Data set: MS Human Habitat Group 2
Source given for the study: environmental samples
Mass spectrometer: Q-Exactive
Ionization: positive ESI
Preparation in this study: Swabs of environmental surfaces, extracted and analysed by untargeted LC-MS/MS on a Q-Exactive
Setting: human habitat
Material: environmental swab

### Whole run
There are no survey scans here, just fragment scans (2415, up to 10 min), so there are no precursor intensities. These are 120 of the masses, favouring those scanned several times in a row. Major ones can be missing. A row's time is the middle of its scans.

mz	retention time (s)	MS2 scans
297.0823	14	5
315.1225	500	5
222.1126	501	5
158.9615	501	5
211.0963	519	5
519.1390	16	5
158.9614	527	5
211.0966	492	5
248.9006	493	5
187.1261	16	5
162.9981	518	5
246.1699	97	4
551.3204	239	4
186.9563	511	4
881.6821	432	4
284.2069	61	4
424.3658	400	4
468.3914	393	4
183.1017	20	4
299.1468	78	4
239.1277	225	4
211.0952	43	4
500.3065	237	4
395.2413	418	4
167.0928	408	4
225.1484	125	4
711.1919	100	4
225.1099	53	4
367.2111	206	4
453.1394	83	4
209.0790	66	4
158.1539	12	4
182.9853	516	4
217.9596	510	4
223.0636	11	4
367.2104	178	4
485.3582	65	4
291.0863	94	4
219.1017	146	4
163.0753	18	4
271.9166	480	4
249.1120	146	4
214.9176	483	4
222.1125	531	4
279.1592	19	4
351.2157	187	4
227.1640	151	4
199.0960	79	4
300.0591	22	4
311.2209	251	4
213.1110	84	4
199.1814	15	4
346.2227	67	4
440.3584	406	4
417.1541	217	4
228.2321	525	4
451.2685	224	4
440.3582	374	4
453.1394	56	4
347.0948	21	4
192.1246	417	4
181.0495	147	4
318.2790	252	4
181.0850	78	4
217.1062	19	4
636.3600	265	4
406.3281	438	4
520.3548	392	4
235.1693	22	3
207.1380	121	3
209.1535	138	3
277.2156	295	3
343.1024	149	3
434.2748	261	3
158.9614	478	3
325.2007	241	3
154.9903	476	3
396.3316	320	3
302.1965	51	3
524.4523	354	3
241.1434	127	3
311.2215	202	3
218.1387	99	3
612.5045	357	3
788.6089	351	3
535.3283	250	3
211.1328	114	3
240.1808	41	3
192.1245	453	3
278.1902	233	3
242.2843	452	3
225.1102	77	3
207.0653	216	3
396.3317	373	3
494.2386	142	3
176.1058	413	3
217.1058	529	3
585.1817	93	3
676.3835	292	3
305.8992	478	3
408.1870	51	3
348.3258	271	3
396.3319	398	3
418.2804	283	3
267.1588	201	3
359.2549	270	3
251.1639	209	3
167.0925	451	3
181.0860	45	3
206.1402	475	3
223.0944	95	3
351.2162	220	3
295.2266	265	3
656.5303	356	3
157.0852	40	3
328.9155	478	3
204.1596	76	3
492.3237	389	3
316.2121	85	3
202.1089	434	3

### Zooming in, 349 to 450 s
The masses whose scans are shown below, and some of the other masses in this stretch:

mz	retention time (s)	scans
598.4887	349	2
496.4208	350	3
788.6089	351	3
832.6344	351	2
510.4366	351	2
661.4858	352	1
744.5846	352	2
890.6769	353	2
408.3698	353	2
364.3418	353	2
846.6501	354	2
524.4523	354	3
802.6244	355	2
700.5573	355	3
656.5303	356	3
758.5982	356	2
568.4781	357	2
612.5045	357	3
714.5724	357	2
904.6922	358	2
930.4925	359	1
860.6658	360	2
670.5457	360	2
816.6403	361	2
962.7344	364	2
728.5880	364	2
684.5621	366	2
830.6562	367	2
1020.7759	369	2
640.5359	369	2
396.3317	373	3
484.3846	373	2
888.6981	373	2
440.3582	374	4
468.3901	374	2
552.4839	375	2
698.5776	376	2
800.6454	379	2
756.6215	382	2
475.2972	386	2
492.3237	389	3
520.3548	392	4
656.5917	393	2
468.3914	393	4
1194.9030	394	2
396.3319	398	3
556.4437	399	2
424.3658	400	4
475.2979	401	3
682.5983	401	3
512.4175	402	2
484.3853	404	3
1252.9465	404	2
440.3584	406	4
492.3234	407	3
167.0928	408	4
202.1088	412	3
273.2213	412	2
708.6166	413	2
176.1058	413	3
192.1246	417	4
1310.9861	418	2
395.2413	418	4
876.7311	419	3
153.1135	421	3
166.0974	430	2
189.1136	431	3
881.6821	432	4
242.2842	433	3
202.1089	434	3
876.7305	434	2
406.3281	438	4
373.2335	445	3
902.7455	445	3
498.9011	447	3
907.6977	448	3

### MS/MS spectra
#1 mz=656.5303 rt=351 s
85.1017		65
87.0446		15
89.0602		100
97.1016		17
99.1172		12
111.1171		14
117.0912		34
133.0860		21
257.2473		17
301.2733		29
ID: [M+NH4]+ of C34H70O10; a weak lead is CCCCCCCCCCCCCCCCOCCOCCOCCOCCOCCOCCOCCOCCOCCO or something close to it. Class: Organooxygen compounds.

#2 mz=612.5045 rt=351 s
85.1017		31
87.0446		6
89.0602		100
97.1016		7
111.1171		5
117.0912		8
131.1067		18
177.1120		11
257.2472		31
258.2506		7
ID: [M+NH4]+ of C32H66O9; a weak lead is CCCCCCCCCCCCCCCCOCCOCCOCCOCCOCCOCCOCCOCCO or something close to it.

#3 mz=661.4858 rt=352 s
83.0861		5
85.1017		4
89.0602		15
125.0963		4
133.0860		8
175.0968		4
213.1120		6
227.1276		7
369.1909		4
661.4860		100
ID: Appears at about the same time as scan 1, and together they fit one molecule, C34H70O10, as [M+NH4]+ there and [M+Na]+ here. That would make the ion C34H70NaO10+.

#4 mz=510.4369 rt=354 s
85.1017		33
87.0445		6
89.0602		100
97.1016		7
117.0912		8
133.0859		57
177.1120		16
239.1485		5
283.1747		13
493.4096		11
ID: Losses from the precursor: NH3 to 493.4096. Fragment formulas: 493.4096 C27H57O7+, 283.1747 C12H27O7+, 85.1017 C6H13+. [M+NH4]+ of C27H56O7; a weak lead is CCCCCCCCCCCCCCCOCCOCCOCCOCCOCCOCCO or something close to it.

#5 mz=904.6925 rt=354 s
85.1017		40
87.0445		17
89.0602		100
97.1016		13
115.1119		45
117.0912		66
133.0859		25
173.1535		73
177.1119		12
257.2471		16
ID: Assigned product ions: 173.1535 C10H21O2+, 117.0912 C6H13O2+, 89.0602 C4H9O2+. Best ion formula, uncertain: C46H98NO15+.
Ranked candidates for C46H94O15 [M+NH4]+:
CCCCOCC(C)OCC(C)OCC(C)OCC(C)OCC(C)OCC(C)OCC(C)OCC(C)OCC(C)OCC(C)OCC(C)OCC(C)OCC(C)OCC(C)O 43%
CCCCOC(C)COC(C)COC(C)COC(C)COC(C)COC(C)COC(C)COC(C)COC(C)COC(C)COC(C)COC(C)COC(C)COC(C)CO 9%
none of these 48%

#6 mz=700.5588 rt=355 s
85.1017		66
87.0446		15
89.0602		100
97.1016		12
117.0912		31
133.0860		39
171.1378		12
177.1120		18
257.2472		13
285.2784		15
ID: C36H78NO11+; most likely C36H74O11 as [M+NH4]+. No structure assigned. This scan alone may not settle the call.
Ranked candidates for C36H74O11 [M+NH4]+:
CCCCCCCCCCCCCCCCOCCOCCOCCOCCOCCOCCOCCOCCOCCOCCO 36%
none of these 64%

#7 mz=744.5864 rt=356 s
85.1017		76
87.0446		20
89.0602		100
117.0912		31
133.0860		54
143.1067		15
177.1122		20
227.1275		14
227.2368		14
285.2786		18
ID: [M+NH4]+ of C38H78O12; a weak lead is CCCCCCCCCCCCCCCCOCCOCCOCCOCCOCCOCCOCCOCCOCCOCCOCCO or something close to it. Class: Organooxygen compounds.

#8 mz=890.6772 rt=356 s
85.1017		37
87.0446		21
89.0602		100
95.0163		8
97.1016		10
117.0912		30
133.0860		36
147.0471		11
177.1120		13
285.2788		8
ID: Fragment formulas: 177.1120 C8H17O4+, 133.0860 C6H13O3+, 117.0912 C6H13O2+, 89.0602 C4H9O2+, 87.0446 C4H7O2+, 85.1017 C6H13+. [M+NH4]+ of C45H92O15; a weak lead is CCCCCCCCCCCCCCCCCOCCOCCOCCOCCOCCOCCOCCOCCOCCOCCOCCOCCOCCOCCO or something close to it.

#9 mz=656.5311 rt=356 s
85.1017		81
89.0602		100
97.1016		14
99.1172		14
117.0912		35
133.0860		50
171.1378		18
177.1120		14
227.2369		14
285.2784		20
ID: Assigned product ions: 285.2784 C18H37O2+, 117.0912 C6H13O2+, 85.1017 C6H13+. [M+NH4]+ of C34H70O10; a weak lead is CCCCCCCCCCCCCCCCOCCOCCOCCOCCOCCOCCOCCOCCOCCO or something close to it. Class: Organooxygen compounds.

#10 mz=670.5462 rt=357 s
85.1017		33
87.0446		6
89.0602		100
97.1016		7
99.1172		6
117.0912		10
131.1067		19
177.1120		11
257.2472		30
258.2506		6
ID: [M+NH4]+ of C35H72O10; a weak lead is CCCCCCCCCCCCCCOCC(C)OCC(C)OCC(C)OCCOCCOCCOCCOCCOCCO or something close to it.

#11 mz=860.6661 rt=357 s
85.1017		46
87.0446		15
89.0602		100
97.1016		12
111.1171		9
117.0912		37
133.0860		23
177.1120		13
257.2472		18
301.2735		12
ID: [M+NH4]+ of C44H90O14; a weak lead is CCCCCCCCCCCCCCCCCCOCCOCCOCCOCCOCCOCCOCCOCCOCCOCCOCCOCCOCCO or something close to it.

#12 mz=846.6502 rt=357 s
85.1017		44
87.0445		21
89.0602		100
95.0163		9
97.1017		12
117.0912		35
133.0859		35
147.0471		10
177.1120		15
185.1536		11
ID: C43H92NO14+; most likely C43H88O14 as [M+NH4]+. No structure assigned.

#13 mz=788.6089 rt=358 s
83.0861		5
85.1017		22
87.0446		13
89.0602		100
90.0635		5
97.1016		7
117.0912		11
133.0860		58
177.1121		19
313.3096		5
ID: Assigned product ions: 133.0860 C6H13O3+, 89.0602 C4H9O2+, 85.1017 C6H13+. [M+NH4]+ of C40H82O13; a weak lead is CCCCCCCCCCCCCCCCOCCOCCOCCOCCOCCOCCOCCOCCOCCOCCOCCOCCO or something close to it. Class: Organooxygen compounds.
Ranked candidates for C40H82O13 [M+NH4]+:
CCCCCCCCCCCCCCCCOCCOCCOCCOCCOCCOCCOCCOCCOCCOCCOCCOCCO 38%
CCCCCCCCC(CCCCCC)COCCOCCOCCOCCOCCOCCOCCOCCOCCOCCOCCOCCO 5%
CCCCCCCCCCCCC(CC)COCCOCCOCCOCCOCCOCCOCCOCCOCCOCCOCCOCCO 4%
none of these 53%

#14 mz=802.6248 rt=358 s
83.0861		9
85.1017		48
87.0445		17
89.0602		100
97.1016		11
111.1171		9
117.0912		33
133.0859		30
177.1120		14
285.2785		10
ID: [M+NH4]+ of C41H84O13; a weak lead is CCCCCCCCCCCCCCCCCOCCOCCOCCOCCOCCOCCOCCOCCOCCOCCOCCOCCO or something close to it.

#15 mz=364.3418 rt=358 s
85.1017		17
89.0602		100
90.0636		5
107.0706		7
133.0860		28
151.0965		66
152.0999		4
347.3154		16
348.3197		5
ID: Losses from the precursor: NH3 to 347.3154. [M+NH4]+ of C20H42O4; a weak lead is 2-[2-(2-tetradecoxyethoxy)ethoxy]ethanol, CCCCCCCCCCCCCCOCCOCCOCCO or something close to it.

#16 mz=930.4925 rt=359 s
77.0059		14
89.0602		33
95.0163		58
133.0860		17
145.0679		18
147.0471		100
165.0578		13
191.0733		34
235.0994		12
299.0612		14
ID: Small ions: 133.0860 C6H13O3+, 89.0602 C4H9O2+. Often a marker: 133.0860 (polyethylene glycol unit), 89.0602 (polyethylene glycol unit); isomers are possible. No confident formula. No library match.

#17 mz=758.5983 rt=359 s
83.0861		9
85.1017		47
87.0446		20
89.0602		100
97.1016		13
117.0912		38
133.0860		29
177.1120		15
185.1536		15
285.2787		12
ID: C39H84NO12+; most likely C39H80O12 as [M+NH4]+. No structure assigned.
Ranked candidates for C39H80O12 [M+NH4]+:
CCCCCCCCCCCCOCC(C)OCC(C)OCC(C)OCC(C)OCC(C)OCCOCCOCCOCCOCCOCCO 10%
none of these 90%

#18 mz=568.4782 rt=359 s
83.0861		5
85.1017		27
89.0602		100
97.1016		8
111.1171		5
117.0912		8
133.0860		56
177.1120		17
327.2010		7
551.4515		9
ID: [M+NH4]+ of C30H62O8; a weak lead is CCCCCCCCCCCCCCCCOCCOCCOCCOCCOCCOCCOCCO or something close to it. Class: Organooxygen compounds.

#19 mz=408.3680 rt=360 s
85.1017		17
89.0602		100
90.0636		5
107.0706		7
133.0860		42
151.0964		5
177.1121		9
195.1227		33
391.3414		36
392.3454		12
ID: Losses from the precursor: NH3 to 391.3414. [M+NH4]+ of C22H46O5; a weak lead is 2-[2-[2-(2-tetradecoxyethoxy)ethoxy]ethoxy]ethanol, CCCCCCCCCCCCCCOCCOCCOCCOCCO or something close to it. Class: Organooxygen compounds.

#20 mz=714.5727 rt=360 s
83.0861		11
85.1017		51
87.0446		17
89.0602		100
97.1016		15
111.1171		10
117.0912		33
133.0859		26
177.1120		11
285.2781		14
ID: [M+NH4]+ of C37H76O11; a weak lead is CCCCCCCCCCCCCCCCCOCCOCCOCCOCCOCCOCCOCCOCCOCCOCCO or something close to it.

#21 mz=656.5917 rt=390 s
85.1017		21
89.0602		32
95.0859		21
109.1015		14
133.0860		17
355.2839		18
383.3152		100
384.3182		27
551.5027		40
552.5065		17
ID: Small ions: 133.0860 C6H13O3+, 109.1015 C8H13+, 95.0859 C7H11+, 89.0602 C4H9O2+, 85.1017 C6H13+. Often a marker: 133.0860 (polyethylene glycol unit), 89.0602 (polyethylene glycol unit); isomers are possible. No confident formula. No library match.

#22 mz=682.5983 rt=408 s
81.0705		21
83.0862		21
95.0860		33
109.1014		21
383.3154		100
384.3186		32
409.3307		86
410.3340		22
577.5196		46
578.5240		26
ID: Fragments: 577.5196 C37H69O4+, 409.3307 C25H45O4+, 383.3154 C23H43O4+, 95.0860 C7H11+. C41H80NO6+; most likely C41H76O6 as [M+NH4]+. No structure assigned.

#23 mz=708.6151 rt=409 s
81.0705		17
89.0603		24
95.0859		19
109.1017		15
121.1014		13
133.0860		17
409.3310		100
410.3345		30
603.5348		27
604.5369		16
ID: Best ion formula, uncertain: C43H82NO6+.

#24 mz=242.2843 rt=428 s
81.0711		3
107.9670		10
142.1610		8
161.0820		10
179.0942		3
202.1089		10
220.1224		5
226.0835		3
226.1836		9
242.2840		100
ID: Best ion formula, uncertain: C16H36N+.

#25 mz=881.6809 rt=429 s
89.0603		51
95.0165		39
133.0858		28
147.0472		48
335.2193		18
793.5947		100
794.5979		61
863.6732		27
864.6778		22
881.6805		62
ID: Losses from the precursor: H2O to 863.6732. Small ions: 133.0858 C6H13O3+, 89.0603 C4H9O2+. Often a marker: 133.0858 (polyethylene glycol unit), 89.0603 (polyethylene glycol unit); isomers are possible. No confident formula. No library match.

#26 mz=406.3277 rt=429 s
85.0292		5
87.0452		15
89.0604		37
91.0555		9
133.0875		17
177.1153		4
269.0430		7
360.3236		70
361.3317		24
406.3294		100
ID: Losses from the precursor: CH2O2 to 360.3236. Small ions: 89.0604 C4H9O2+. Often a marker: 89.0604 (polyethylene glycol unit); isomers are possible. No confident formula. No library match.

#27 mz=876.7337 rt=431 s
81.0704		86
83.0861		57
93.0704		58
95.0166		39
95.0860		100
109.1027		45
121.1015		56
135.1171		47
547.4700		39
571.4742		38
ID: Small ions: 121.1015 C9H13+, 95.0860 C7H11+, 93.0704 C7H9+, 83.0861 C6H11+, 81.0704 C6H9+. No confident formula. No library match.

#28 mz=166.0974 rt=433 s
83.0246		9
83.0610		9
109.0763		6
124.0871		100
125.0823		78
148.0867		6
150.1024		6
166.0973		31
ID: Losses from the precursor: C2H2O to 124.0871. C8H12N3O+; most likely C8H11N3O as [M+H]+. No structure assigned.
Ranked candidates for C8H11N3O [M+H]+:
N-(2,5-dimethylpyrimidin-4-yl)acetamide, CC(=O)Nc1nc(C)ncc1C (in silico) 9%
CC(=O)Nc1cnc(C)nc1C (in silico) 4%
CC(=O)Nc1nc(C)cnc1C (in silico) 4%
none of these 83%

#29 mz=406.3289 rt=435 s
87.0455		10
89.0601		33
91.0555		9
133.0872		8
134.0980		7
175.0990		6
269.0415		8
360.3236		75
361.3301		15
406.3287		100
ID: Losses from the precursor: CH2O2 to 360.3236. Small ions: 89.0601 C4H9O2+. Often a marker: 89.0601 (polyethylene glycol unit); isomers are possible. No confident formula. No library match.

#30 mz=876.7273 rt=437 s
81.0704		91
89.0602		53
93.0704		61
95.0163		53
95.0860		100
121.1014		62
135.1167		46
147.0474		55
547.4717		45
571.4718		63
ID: Small ions: 121.1014 C9H13+, 95.0860 C7H11+, 93.0704 C7H9+, 89.0602 C4H9O2+, 81.0704 C6H9+. Often a marker: 89.0602 (polyethylene glycol unit); isomers are possible. No confident formula. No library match. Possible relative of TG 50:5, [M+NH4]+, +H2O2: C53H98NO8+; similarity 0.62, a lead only.

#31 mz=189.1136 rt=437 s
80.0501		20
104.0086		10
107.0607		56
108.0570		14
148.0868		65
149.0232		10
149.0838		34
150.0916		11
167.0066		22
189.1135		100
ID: Best ion formula, uncertain: C10H13N4+.

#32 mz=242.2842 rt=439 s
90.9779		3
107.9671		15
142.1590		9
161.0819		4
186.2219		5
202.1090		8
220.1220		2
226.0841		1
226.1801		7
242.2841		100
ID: Losses from the precursor: C4H8 to 186.2219. Composition C16H36N+; not identified further.

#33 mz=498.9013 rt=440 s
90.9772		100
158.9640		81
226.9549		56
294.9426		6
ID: Reads as salt cluster ion.

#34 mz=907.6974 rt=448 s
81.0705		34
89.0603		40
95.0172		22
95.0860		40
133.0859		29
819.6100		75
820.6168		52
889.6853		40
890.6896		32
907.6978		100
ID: Losses from the precursor: H2O to 889.6853. Small ions: 133.0859 C6H13O3+, 95.0860 C7H11+, 89.0603 C4H9O2+, 81.0705 C6H9+. Often a marker: 133.0859 (polyethylene glycol unit), 89.0603 (polyethylene glycol unit); isomers are possible. No confident formula. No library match.

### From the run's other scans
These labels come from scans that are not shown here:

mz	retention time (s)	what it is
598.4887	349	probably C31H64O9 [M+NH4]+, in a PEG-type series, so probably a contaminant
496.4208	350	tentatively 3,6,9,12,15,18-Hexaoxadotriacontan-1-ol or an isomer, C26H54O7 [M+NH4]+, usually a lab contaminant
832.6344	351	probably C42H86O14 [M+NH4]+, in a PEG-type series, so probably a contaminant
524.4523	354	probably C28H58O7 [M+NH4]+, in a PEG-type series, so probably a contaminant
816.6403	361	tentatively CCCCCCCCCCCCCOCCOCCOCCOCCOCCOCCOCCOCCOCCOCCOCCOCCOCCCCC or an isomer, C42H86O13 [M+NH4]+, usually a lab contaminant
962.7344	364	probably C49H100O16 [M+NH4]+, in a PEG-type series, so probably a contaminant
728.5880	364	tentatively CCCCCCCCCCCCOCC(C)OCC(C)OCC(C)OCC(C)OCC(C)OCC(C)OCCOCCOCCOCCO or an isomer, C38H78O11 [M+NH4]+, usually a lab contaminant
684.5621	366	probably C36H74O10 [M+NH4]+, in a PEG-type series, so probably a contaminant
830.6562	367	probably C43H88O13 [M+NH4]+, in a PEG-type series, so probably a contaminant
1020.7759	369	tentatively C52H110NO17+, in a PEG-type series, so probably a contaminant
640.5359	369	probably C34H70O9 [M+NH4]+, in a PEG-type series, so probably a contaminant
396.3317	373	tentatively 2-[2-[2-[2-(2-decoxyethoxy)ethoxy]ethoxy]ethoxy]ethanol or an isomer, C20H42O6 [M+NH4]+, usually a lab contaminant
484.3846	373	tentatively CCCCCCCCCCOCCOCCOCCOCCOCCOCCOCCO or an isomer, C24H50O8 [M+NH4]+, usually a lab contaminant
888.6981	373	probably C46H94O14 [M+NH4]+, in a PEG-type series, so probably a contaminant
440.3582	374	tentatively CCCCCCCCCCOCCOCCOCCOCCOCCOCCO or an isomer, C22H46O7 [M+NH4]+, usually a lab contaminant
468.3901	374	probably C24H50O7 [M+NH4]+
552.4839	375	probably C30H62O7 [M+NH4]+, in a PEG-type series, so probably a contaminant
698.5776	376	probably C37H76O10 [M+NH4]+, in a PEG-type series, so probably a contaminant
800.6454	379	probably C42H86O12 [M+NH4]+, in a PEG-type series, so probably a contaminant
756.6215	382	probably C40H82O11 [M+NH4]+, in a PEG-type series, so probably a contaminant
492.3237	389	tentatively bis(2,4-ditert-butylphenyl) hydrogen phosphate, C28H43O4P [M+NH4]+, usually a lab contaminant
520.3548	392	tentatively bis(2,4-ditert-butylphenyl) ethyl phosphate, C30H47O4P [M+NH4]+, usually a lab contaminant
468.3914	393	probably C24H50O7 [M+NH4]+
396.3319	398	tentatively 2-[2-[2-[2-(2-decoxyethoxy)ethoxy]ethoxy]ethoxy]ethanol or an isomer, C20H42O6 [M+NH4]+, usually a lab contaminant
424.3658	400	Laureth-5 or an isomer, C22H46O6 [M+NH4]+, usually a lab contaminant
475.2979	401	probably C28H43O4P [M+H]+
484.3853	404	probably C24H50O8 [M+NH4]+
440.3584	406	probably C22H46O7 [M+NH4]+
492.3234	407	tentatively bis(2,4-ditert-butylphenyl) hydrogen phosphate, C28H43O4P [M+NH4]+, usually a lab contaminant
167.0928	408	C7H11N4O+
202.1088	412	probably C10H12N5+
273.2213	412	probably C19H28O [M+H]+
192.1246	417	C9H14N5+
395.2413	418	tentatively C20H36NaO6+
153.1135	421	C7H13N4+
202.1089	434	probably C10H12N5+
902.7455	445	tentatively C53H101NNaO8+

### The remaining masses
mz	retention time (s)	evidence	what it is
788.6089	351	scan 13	tentatively CCCCCCCCCCCCCCCCOCCOCCOCCOCCOCCOCCOCCOCCOCCOCCOCCOCCO or an isomer, C40H82O13 [M+NH4]+, usually a lab contaminant
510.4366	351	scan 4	tentatively CCCCCCCCCCCCCCCOCCOCCOCCOCCOCCOCCO or an isomer, C27H56O7 [M+NH4]+, usually a lab contaminant
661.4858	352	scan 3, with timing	probably [M+Na]+ of the molecule that gives 656.5303 (tentatively CCCCCCCCCCCCCCCCOCCOCCOCCOCCOCCOCCOCCOCCOCCO or an isomer), usually a lab contaminant
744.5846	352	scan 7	tentatively CCCCCCCCCCCCCCCCOCCOCCOCCOCCOCCOCCOCCOCCOCCOCCOCCO or an isomer, C38H78O12 [M+NH4]+, usually a lab contaminant
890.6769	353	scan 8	tentatively CCCCCCCCCCCCCCCCCOCCOCCOCCOCCOCCOCCOCCOCCOCCOCCOCCOCCOCCOCCO or an isomer, C45H92O15 [M+NH4]+, usually a lab contaminant
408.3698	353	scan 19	tentatively 2-[2-[2-(2-tetradecoxyethoxy)ethoxy]ethoxy]ethanol or an isomer, C22H46O5 [M+NH4]+, usually a lab contaminant
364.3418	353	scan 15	tentatively 2-[2-(2-tetradecoxyethoxy)ethoxy]ethanol or an isomer, C20H42O4 [M+NH4]+, usually a lab contaminant
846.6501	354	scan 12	probably C43H88O14 [M+NH4]+, in a PEG-type series, so probably a contaminant
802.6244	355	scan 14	tentatively CCCCCCCCCCCCCCCCCOCCOCCOCCOCCOCCOCCOCCOCCOCCOCCOCCOCCO or an isomer, C41H84O13 [M+NH4]+, usually a lab contaminant
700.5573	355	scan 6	probably C36H74O11 [M+NH4]+, in a PEG-type series, so probably a contaminant
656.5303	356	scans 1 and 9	tentatively CCCCCCCCCCCCCCCCOCCOCCOCCOCCOCCOCCOCCOCCOCCO or an isomer, C34H70O10 [M+NH4]+, usually a lab contaminant
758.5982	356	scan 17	probably C39H80O12 [M+NH4]+, in a PEG-type series, so probably a contaminant
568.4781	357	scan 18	tentatively CCCCCCCCCCCCCCCCOCCOCCOCCOCCOCCOCCOCCO or an isomer, C30H62O8 [M+NH4]+, usually a lab contaminant
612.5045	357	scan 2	tentatively CCCCCCCCCCCCCCCCOCCOCCOCCOCCOCCOCCOCCOCCO or an isomer, C32H66O9 [M+NH4]+, usually a lab contaminant
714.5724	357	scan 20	tentatively CCCCCCCCCCCCCCCCCOCCOCCOCCOCCOCCOCCOCCOCCOCCOCCO or an isomer, C37H76O11 [M+NH4]+, usually a lab contaminant
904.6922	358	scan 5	tentatively C46H98NO15+, in a PEG-type series, so probably a contaminant
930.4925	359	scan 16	unknown
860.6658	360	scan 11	tentatively CCCCCCCCCCCCCCCCCCOCCOCCOCCOCCOCCOCCOCCOCCOCCOCCOCCOCCOCCO or an isomer, C44H90O14 [M+NH4]+, usually a lab contaminant
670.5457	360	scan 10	tentatively CCCCCCCCCCCCCCOCC(C)OCC(C)OCC(C)OCCOCCOCCOCCOCCOCCO or an isomer, C35H72O10 [M+NH4]+, usually a lab contaminant
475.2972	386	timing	probably [M+H]+ of the molecule that gives 492.3237 (C28H43O4P), usually a lab contaminant
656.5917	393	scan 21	unknown
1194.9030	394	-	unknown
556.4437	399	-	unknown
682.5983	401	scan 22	probably C41H76O6 [M+NH4]+
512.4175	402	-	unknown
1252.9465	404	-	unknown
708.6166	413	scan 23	tentatively C43H82NO6+
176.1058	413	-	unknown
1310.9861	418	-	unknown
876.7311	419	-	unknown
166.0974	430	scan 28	probably C8H11N3O [M+H]+
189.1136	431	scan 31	tentatively C10H13N4+
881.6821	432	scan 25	unknown
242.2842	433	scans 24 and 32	tentatively C16H36N+
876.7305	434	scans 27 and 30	unknown
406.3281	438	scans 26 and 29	unknown
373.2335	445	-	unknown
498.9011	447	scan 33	probably a salt cluster ion
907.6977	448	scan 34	unknown

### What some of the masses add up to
- At 356 s, 2 masses probably come from one molecule, tentatively CCCCCCCCCCCCCCCCOCCOCCOCCOCCOCCOCCOCCOCCOCCO or an isomer (C34H70O10), usually a lab contaminant: 656.5303 [M+NH4]+ and 661.4858 [M+Na]+.
- At 389 s, 2 masses probably come from one molecule, tentatively bis(2,4-ditert-butylphenyl) hydrogen phosphate (C28H43O4P), usually a lab contaminant: 492.3237 [M+NH4]+ and 475.2972 [M+H]+.